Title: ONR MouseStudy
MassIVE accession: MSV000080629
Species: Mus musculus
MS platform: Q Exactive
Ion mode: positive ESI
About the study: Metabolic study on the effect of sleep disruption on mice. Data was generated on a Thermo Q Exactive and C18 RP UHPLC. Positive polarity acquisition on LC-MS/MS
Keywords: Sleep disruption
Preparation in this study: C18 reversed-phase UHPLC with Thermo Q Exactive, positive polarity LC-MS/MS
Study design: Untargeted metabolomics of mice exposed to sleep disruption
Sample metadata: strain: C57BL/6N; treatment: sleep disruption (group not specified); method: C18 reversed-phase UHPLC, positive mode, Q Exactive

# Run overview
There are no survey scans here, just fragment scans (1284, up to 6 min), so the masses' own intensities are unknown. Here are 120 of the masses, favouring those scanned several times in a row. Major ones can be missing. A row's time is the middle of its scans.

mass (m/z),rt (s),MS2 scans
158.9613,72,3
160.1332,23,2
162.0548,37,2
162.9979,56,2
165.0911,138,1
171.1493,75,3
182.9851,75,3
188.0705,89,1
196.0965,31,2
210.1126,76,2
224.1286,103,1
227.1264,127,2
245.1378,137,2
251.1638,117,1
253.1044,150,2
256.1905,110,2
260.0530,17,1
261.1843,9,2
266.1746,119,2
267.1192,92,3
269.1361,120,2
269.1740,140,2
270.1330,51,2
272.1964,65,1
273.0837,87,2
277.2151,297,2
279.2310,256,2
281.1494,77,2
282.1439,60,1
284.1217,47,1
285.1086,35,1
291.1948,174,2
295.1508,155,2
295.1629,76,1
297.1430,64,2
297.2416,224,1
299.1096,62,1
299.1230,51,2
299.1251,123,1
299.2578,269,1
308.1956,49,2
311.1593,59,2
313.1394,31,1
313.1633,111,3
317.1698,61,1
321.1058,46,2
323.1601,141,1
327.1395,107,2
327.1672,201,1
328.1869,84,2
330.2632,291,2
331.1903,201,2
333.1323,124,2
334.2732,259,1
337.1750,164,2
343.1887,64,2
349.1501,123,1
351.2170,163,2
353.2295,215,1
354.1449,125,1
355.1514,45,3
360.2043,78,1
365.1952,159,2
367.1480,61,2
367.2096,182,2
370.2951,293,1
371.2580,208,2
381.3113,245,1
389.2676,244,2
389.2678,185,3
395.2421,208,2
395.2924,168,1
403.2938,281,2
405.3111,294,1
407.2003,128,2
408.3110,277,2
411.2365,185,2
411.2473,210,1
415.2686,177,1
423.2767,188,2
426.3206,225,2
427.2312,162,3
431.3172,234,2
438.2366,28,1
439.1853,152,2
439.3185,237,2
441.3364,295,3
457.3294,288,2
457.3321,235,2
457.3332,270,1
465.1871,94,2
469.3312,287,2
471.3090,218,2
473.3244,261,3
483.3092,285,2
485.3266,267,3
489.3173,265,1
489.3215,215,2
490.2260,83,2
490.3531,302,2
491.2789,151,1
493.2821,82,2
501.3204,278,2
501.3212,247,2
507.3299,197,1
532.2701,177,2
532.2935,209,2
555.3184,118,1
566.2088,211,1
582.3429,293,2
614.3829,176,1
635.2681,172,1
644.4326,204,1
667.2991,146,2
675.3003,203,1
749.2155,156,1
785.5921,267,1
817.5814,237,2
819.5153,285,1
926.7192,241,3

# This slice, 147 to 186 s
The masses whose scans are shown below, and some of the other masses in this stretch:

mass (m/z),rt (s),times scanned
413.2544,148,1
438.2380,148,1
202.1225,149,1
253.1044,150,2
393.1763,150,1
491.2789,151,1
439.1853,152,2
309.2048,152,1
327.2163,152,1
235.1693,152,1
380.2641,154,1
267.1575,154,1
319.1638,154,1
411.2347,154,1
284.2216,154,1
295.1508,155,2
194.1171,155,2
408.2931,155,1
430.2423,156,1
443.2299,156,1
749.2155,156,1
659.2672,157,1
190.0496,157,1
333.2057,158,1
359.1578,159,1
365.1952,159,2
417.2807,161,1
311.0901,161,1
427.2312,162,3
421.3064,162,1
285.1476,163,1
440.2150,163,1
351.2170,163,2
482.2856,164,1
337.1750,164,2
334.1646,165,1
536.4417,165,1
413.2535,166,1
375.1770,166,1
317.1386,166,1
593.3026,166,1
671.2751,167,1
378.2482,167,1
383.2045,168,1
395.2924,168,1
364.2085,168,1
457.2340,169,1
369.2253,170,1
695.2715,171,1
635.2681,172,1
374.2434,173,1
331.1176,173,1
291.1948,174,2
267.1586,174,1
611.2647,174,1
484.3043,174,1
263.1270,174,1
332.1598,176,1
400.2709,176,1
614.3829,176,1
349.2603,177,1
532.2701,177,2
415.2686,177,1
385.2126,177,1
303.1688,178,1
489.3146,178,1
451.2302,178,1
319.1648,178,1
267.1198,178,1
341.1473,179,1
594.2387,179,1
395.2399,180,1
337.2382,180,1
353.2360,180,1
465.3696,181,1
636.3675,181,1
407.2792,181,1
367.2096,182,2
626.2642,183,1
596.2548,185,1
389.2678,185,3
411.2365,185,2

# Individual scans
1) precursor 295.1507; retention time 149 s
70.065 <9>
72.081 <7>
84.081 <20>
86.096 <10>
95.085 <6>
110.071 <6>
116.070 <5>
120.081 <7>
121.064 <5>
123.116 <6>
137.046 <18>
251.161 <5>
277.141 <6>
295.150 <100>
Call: Precursor loses H2O to 277.141, CO2 to 251.161. Low-mass fragments fit 123.116 C9H15+, 116.070 C5H10NO2+, 95.085 C7H11+, 86.096 C5H12N+, 84.081 C5H10N+, 72.081 C4H10N+, 70.065 C4H8N+. Tentative formulas, best first: C12H27N2O2S2+, score 0.09.

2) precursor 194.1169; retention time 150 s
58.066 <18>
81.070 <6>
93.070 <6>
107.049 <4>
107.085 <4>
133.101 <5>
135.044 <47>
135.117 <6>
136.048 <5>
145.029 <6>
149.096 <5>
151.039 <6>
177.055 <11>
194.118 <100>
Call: Tentative composition C11H16NO2+.
Assigned peaks:
58.066: C3H8N+ (C8H8O2 lost)
81.070: C6H9+ (C5H7NO2 lost)
93.070: C7H9+ (C4H7NO2 lost)
107.049: C7H7O+ (C4H9NO lost)
107.085: C8H11+ (C3H5NO2 lost)
133.101: C10H13+ (CH3NO2 lost)
135.044: C8H7O2+ (C3H9N lost)
135.117: C10H15+ (CHNO2 lost)
149.096: C10H13O+ (CH3NO lost)
194.118: C11H16NO2+ (precursor)
Chance of each structure for C11H16NO2 [M]+:
(4-carboxyphenyl)methyl-trimethylazanium, C[N+](C)(C)Cc1ccc(C(=O)O)cc1, p=16%
other, p=84%

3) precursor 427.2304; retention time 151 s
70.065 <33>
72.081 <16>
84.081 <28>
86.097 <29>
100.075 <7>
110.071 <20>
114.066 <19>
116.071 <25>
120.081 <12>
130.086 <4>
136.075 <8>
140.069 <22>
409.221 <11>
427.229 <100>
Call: Precursor loses H2O to 409.221. Low-mass fragments fit 120.081 C8H10N+, 116.071 C5H10NO2+, 86.097 C5H12N+, 84.081 C5H10N+, 72.081 C4H10N+, 70.065 C4H8N+.

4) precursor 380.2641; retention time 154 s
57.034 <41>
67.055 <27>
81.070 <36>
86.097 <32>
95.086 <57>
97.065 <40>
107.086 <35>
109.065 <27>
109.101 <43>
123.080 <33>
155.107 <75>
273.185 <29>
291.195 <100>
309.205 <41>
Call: Tentative composition C18H38NO7+.
Assigned peaks:
57.034: C3H5O+
67.055: C5H7+
81.070: C6H9+
95.086: C7H11+
97.065: C6H9O+
107.086: C8H11+
109.065: C7H9O+
109.101: C8H13+
123.080: C8H11O+
155.107: C9H15O2+
291.195: C18H27O3+
309.205: C18H29O4+

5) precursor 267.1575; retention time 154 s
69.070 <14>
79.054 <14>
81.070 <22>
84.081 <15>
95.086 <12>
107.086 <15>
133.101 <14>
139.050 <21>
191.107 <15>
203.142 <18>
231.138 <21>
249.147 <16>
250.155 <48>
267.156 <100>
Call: Precursor loses H2O to 249.147, 2 H2O to 231.138, CH2O2 + H2O to 203.142. Low-mass fragments fit 133.101 C10H13+, 107.086 C8H11+, 95.086 C7H11+, 84.081 C5H10N+, 81.070 C6H9+, 79.054 C6H7+, 69.070 C5H9+.

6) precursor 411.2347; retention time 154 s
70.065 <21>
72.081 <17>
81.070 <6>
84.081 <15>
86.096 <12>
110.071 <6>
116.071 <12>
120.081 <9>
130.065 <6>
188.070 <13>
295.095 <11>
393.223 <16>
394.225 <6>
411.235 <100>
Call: Precursor loses H2O to 393.223. Low-mass fragments fit 130.065 C9H8N+, 120.081 C8H10N+, 116.071 C5H10NO2+, 86.096 C5H12N+, 84.081 C5H10N+, 81.070 C6H9+, 72.081 C4H10N+, 70.065 C4H8N+.

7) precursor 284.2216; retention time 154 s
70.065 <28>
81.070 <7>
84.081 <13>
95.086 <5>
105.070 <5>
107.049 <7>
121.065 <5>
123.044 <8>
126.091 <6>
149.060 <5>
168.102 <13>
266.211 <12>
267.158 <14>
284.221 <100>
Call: C16H30NO3+; most likely C16H29NO3 as [M+H]+. No structure assigned.
Assigned peaks:
70.065: C4H8N+
81.070: C6H9+
84.081: C5H10N+
95.086: C7H11+ (C9H19NO3 lost)
105.070: C8H9+
107.049: C7H7O+
121.065: C8H9O+
123.044: C7H7O2+
126.091: C7H12NO+ (C9H18O2 lost)
149.060: C9H9O2+
168.102: C9H14NO2+ (C7H16O lost)
266.211: C16H28NO2+ (H2O lost)
284.221: C16H30NO3+ (precursor)

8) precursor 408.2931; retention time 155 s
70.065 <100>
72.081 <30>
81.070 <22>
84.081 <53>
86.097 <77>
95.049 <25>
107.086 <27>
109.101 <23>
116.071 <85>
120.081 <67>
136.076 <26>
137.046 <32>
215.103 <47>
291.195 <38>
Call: Low-mass fragments fit 120.081 C8H10N+, 116.071 C5H10NO2+, 109.101 C8H13+, 107.086 C8H11+, 86.097 C5H12N+, 84.081 C5H10N+, 81.070 C6H9+, 72.081 C4H10N+, 70.065 C4H8N+. Tentative formulas, best first: C20H42NO7+, score 0.18.

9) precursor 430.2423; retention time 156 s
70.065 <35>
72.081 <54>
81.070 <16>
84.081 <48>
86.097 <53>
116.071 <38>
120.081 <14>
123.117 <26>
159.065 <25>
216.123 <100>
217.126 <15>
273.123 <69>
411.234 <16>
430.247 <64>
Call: Likely COC(=O)CCC(=O)OCCN1C(C)(C)CC(OC(=O)CCC(=O)OC)CC1(C)C (C21H35NO8, [M+H]+). This scan alone may not settle the call.
Assigned peaks:
70.065: C4H8N+
72.081: C4H10N+
81.070: C6H9+
84.081: C5H10N+ tetrahydropyridinium (piperidine type)
86.097: C5H12N+
116.071: C5H10NO2+
120.081: C8H10N+
123.117: C9H15+
159.065: C7H11O4+ (piece *CCOC(=O)CCC(=O)OC)
216.123: C10H18NO4+
430.247: C21H36NO8+ (precursor)
Chance of each structure for C21H35NO8 [M+H]+:
COC(=O)CCC(=O)OCCN1C(C)(C)CC(OC(=O)CCC(=O)OC)CC1(C)C, p=73%
other, p=27%

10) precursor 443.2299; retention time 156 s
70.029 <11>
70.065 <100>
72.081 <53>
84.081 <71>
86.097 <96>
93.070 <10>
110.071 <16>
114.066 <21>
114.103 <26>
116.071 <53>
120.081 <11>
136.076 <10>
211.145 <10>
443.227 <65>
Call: C23H31N4O5+; most likely C23H30N4O5 as [M+H]+. No structure assigned. This scan alone may not settle the call.
Assigned peaks:
70.029: C3H4NO+
70.065: C4H8N+
72.081: C4H10N+
84.081: C5H10N+
86.097: C5H12N+
93.070: C7H9+
110.071: C5H8N3+
114.066: C4H8N3O+
114.103: C5H12N3+
116.071: C5H10NO2+
120.081: C8H10N+
136.076: C8H10NO+
211.145: C11H19N2O2+
443.227: C23H31N4O5+ (precursor)

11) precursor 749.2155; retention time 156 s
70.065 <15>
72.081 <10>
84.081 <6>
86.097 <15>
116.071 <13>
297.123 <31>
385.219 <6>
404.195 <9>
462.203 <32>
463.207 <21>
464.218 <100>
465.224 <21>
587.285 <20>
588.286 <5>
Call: Low-mass fragments fit 116.071 C5H10NO2+, 86.097 C5H12N+, 84.081 C5H10N+, 72.081 C4H10N+, 70.065 C4H8N+.

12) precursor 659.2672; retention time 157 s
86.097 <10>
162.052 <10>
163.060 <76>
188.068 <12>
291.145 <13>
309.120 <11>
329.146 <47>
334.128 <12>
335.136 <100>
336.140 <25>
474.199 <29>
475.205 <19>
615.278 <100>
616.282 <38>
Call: Tentative composition C33H40N4NaO9+. Likely class: Tetrapyrroles and derivatives.
Assigned peaks:
86.097: C5H12N+
162.052: C7H9NNaO2+
615.278: C32H40N4NaO7+ (CO2 lost)

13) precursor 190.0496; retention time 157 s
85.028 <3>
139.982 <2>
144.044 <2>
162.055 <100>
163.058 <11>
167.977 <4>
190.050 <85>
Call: Tentatively Kynurenic acid, O=C(O)c1cc(=O)c2ccccc2[nH]1 (C10H7NO3, [M+H]+). Likely class: Quinolines and derivatives.
Assigned peaks:
162.055: C9H8NO2+ (CO lost)
190.050: C10H8NO3+ (precursor)
Chance of each structure for C10H7NO3 [M+H]+:
Kynurenic acid, O=C(O)c1cc(=O)c2ccccc2[nH]1, p=52%
8-hydroxy-2-quinolinecarboxylic acid, O=C(O)c1ccc2cccc(O)c2n1, p=7%
other, p=41%

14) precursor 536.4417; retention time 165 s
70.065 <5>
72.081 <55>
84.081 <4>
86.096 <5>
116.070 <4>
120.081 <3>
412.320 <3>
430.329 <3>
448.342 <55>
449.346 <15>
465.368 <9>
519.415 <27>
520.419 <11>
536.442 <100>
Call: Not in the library, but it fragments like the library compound (CC(CCC(=O)NCCCNCCCCN)C1CCC2C3C(O)CC4CC(O)CCC4(C)C3CCC12C) offset by +15.9949 = +O. (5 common, 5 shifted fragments) That gives C31H57N3O4 ([M+H]+). The formula is firmer than the structure.
Assigned peaks:
72.081: C4H10N+
84.081: C5H10N+
412.320: C22H42N3O4+ (C9H16 lost)
448.342: C27H46NO4+ (C4H12N2 lost)
519.415: C31H55N2O4+ (NH3 lost)
536.442: C31H58N3O4+ (precursor)

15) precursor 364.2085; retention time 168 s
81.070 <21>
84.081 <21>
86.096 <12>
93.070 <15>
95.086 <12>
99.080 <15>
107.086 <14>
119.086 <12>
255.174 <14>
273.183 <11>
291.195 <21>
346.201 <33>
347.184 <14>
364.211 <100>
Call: C18H31NNaO5+; most likely C18H31NO5 as [M+Na]+. No structure assigned. This scan alone may not settle the call.
Assigned peaks:
81.070: C6H9+
84.081: C5H10N+
86.096: C5H12N+
93.070: C7H9+
95.086: C7H11+
99.080: C6H11O+
107.086: C8H11+
119.086: C9H11+
255.174: C16H24NaO+ (C2H7NO4 lost)
273.183: C16H26NaO2+ (C2H5NO3 lost)
291.195: C18H27O3+
346.201: C18H29NNaO4+ (H2O lost)
347.184: C18H28NaO5+ (NH3 lost)
364.211: C18H31NNaO5+ (precursor)

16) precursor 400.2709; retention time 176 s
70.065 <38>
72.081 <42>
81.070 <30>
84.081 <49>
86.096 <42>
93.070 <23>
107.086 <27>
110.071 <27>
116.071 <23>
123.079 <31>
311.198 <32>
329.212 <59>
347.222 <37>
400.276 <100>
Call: Composition C21H38NO6+; not identified further.
Assigned peaks:
81.070: C6H9+
93.070: C7H9+
107.086: C8H11+
123.079: C8H11O+
311.198: C21H27O2+
329.212: C21H29O3+
347.222: C21H31O4+ (2 H2O + NH3 lost)

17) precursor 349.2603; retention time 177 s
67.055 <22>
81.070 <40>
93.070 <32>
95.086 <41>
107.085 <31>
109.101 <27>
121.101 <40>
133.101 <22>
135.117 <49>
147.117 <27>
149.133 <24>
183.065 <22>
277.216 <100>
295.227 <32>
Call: Low-mass fragments fit 149.133 C11H17+, 147.117 C11H15+, 135.117 C10H15+, 133.101 C10H13+, 109.101 C8H13+, 107.085 C8H11+, 95.086 C7H11+, 93.070 C7H9+, 81.070 C6H9+, 67.055 C5H7+.

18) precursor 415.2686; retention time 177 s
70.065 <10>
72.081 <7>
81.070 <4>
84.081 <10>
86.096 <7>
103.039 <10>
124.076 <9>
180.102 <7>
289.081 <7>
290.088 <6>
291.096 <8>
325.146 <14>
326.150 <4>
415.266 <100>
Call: Low-mass fragments fit 103.039 C4H7O3+, 86.096 C5H12N+, 84.081 C5H10N+, 81.070 C6H9+, 72.081 C4H10N+, 70.065 C4H8N+.

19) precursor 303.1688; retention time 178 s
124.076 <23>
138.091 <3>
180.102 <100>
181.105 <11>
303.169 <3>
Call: Tentative composition C17H23N2O3+. Possibly formed in the source.
Assigned peaks:
124.076: C7H10NO+ (C10H13NO2 lost)
180.102: C10H14NO2+ (C7H9NO lost)
303.169: C17H23N2O3+ (precursor)

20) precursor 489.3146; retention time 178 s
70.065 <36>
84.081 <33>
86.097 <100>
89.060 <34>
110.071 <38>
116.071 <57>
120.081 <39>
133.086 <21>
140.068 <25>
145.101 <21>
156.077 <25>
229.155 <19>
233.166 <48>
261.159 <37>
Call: Low-mass fragments fit 145.101 C11H13+, 120.081 C8H10N+, 116.071 C5H10NO2+, 89.060 C4H9O2+, 86.097 C5H12N+, 84.081 C5H10N+, 70.065 C4H8N+.

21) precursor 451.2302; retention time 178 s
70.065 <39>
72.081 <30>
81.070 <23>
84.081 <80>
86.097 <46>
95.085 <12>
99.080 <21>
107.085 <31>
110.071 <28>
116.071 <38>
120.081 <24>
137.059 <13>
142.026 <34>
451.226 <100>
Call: Low-mass fragments fit 120.081 C8H10N+, 116.071 C5H10NO2+, 107.085 C8H11+, 95.085 C7H11+, 86.097 C5H12N+, 84.081 C5H10N+, 81.070 C6H9+, 72.081 C4H10N+, 70.065 C4H8N+.

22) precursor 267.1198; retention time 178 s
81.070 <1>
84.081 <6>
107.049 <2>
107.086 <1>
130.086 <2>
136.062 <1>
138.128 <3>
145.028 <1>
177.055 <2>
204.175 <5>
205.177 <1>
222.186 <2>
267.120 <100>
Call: Low-mass fragments fit 107.086 C8H11+, 84.081 C5H10N+, 81.070 C6H9+.

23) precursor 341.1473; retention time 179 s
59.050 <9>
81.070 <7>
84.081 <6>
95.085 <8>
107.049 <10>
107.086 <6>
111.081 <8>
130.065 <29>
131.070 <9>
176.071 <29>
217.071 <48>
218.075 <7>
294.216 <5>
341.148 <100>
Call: Low-mass fragments fit 130.065 C9H8N+, 107.086 C8H11+, 95.085 C7H11+, 84.081 C5H10N+, 81.070 C6H9+, 59.050 C3H7O+.

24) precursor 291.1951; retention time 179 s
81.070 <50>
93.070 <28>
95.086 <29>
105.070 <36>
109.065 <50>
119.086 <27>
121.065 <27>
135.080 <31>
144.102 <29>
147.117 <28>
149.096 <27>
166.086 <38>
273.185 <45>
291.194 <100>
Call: Precursor loses H2O to 273.185. Low-mass fragments fit 147.117 C11H15+, 119.086 C9H11+, 105.070 C8H9+, 95.086 C7H11+, 93.070 C7H9+, 81.070 C6H9+.

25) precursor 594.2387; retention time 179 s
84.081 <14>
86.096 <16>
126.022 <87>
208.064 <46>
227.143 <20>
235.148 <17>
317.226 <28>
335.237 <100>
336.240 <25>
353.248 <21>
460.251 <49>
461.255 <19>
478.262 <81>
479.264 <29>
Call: C26H44NO10S2+; most likely C26H43NO10S2 as [M+H]+. No structure assigned.
Assigned peaks:
84.081: C5H10N+
86.096: C5H12N+
126.022: C2H8NO3S+
208.064: C7H14NO4S+
227.143: C16H19O+
235.148: C18H19+
317.226: C24H29+
335.237: C24H31O+
353.248: C24H33O2+
460.251: C22H38NO9+ (C4H6OS2 lost)
Chance of each structure for C26H43NO10S2 [M+H]+:
CC(CCC(=O)NCCS(=O)(=O)O)C1CCC2C3C(OS(=O)(=O)O)CC4CC(=O)CCC4(C)C3CC(O)C12C (in silico), p=10%
CC(CCC(=O)NCCS(=O)(=O)O)C1CCC2C3C(=O)CC4CC(OS(=O)(=O)O)CCC4(C)C3CC(O)C12C (in silico), p=4%
CC(CCC(=O)NCCS(=O)(=O)O)C1CCC2C3C(O)CC4CC(=O)CCC4(C)C3CC(OS(=O)(=O)O)C12C (in silico), p=3%
other, p=83%

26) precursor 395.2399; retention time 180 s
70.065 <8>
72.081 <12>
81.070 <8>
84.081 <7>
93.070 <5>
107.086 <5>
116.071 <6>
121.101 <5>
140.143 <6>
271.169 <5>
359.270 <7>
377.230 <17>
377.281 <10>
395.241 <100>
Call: Precursor loses H2O to 377.230. Low-mass fragments fit 140.143 C9H18N+, 116.071 C5H10NO2+, 107.086 C8H11+, 93.070 C7H9+, 84.081 C5H10N+, 81.070 C6H9+, 72.081 C4H10N+, 70.065 C4H8N+.

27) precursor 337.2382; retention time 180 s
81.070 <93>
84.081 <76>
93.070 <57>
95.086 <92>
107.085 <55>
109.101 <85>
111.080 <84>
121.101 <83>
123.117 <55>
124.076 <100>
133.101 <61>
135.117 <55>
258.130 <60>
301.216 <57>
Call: Precursor loses 2 H2O to 301.216. Low-mass fragments fit 135.117 C10H15+, 133.101 C10H13+, 123.117 C9H15+, 109.101 C8H13+, 107.085 C8H11+, 95.086 C7H11+, 93.070 C7H9+, 84.081 C5H10N+, 81.070 C6H9+.

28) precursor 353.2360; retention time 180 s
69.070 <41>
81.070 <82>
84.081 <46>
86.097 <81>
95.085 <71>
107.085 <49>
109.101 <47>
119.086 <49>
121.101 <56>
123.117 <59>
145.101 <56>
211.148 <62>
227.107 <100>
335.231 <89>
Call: Low-mass fragments fit 145.101 C11H13+, 123.117 C9H15+, 119.086 C9H11+, 109.101 C8H13+, 107.085 C8H11+, 95.085 C7H11+, 86.097 C5H12N+, 84.081 C5H10N+, 81.070 C6H9+, 69.070 C5H9+.

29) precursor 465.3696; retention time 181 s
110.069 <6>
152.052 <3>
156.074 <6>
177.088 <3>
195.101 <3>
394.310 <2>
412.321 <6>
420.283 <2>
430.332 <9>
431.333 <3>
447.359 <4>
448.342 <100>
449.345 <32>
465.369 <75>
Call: C27H49N2O4+; most likely C27H48N2O4 as [M+H]+. No structure assigned. Likely class: Steroids and steroid derivatives.
Assigned peaks:
412.321: C27H42NO2+ (2 H2O + NH3 lost)
430.332: C27H44NO3+ (H2O + NH3 lost)
447.359: C27H47N2O3+ (H2O lost)
448.342: C27H46NO4+ (NH3 lost)
465.369: C27H49N2O4+ (precursor)
Chance of each structure for C27H48N2O4 [M+H]+:
CC(CCC(=O)NCCCN)C1CCC2C3C(O)C(O)C4CC(O)CCC4(C)C3CCC12C (in silico), p=15%
CC(CCC(=O)NCCCN)C1C(O)CC2C3C(O)CC4CC(O)CCC4(C)C3CCC21C (in silico), p=4%
other, p=81%

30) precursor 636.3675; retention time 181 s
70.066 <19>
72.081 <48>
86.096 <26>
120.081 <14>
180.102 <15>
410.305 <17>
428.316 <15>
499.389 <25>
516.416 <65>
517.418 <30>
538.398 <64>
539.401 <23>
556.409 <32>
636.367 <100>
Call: Precursor loses SO3 to 556.409. Low-mass fragments fit 120.081 C8H10N+, 86.096 C5H12N+, 72.081 C4H10N+, 70.066 C4H8N+.

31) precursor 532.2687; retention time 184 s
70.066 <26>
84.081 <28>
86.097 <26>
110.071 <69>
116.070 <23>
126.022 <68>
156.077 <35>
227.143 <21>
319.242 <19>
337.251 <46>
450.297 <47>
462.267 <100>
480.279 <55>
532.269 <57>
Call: Low-mass fragments fit 116.070 C5H10NO2+, 86.097 C5H12N+, 84.081 C5H10N+, 70.066 C4H8N+. Tentative formulas, best first: C27H43NNaO6S+, score 0.27.

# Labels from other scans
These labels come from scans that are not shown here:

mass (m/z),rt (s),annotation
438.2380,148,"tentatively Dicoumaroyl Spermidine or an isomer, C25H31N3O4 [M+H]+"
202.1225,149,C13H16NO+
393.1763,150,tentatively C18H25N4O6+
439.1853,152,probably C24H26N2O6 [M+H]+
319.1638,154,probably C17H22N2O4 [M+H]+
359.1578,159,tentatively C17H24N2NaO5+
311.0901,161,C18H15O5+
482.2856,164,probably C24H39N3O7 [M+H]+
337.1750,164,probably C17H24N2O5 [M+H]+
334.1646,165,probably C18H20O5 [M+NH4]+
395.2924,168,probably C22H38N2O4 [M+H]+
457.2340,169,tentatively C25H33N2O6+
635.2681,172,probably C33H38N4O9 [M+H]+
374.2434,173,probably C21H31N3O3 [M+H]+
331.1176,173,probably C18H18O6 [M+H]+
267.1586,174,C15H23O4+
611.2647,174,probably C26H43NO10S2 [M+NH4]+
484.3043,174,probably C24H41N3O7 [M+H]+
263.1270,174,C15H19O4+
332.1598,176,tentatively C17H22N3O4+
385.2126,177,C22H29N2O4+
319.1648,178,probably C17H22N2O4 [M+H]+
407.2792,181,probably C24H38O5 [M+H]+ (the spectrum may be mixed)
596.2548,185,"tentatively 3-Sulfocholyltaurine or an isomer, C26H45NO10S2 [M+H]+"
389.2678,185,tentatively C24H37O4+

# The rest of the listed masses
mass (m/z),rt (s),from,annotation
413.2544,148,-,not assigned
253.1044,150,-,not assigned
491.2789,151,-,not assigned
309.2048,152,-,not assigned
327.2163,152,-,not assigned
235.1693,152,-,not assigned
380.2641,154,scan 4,tentatively C18H38NO7+
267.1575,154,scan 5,not assigned
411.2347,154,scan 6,not assigned
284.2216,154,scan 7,probably C16H29NO3 [M+H]+
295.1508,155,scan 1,not assigned
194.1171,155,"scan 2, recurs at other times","tentatively C11H16NO2+ (perhaps background, or a peak's tail)"
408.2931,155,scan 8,not assigned
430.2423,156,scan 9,"likely COC(=O)CCC(=O)OCCN1C(C)(C)CC(OC(=O)CCC(=O)OC)CC1(C)C, C21H35NO8 [M+H]+, usually a lab contaminant"
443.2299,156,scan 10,probably C23H30N4O5 [M+H]+
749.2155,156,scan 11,not assigned
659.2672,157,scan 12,tentatively C33H40N4NaO9+
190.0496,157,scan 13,"tentatively Kynurenic acid, C10H7NO3 [M+H]+"
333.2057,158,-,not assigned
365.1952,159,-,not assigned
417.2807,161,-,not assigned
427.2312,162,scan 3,not assigned
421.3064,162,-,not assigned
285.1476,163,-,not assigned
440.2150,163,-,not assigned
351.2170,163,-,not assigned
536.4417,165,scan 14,probably C31H57N3O4 [M+H]+
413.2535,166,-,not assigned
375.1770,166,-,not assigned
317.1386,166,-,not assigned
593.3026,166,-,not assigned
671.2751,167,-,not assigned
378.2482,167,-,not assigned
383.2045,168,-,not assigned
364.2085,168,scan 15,probably C18H31NO5 [M+Na]+
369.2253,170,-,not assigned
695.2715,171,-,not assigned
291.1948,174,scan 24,not assigned
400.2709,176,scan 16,C21H38NO6+
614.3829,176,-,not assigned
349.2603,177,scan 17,not assigned
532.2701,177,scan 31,not assigned
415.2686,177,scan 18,not assigned
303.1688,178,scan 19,tentatively C17H23N2O3+
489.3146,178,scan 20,not assigned
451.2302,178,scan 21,not assigned
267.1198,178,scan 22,not assigned
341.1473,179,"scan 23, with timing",probably [M+Na]+ of the molecule that gives 319.1648 (C17H22N2O4)
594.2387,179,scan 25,probably C26H43NO10S2 [M+H]+
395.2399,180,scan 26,not assigned
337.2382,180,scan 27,not assigned
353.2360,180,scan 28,not assigned
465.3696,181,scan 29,probably C27H48N2O4 [M+H]+
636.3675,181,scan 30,not assigned
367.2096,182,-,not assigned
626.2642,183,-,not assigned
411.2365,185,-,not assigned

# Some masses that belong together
- At 178 s, 2 masses probably come from one molecule, C17H22N2O4: 319.1648 [M+H]+ and 341.1473 [M+Na]+.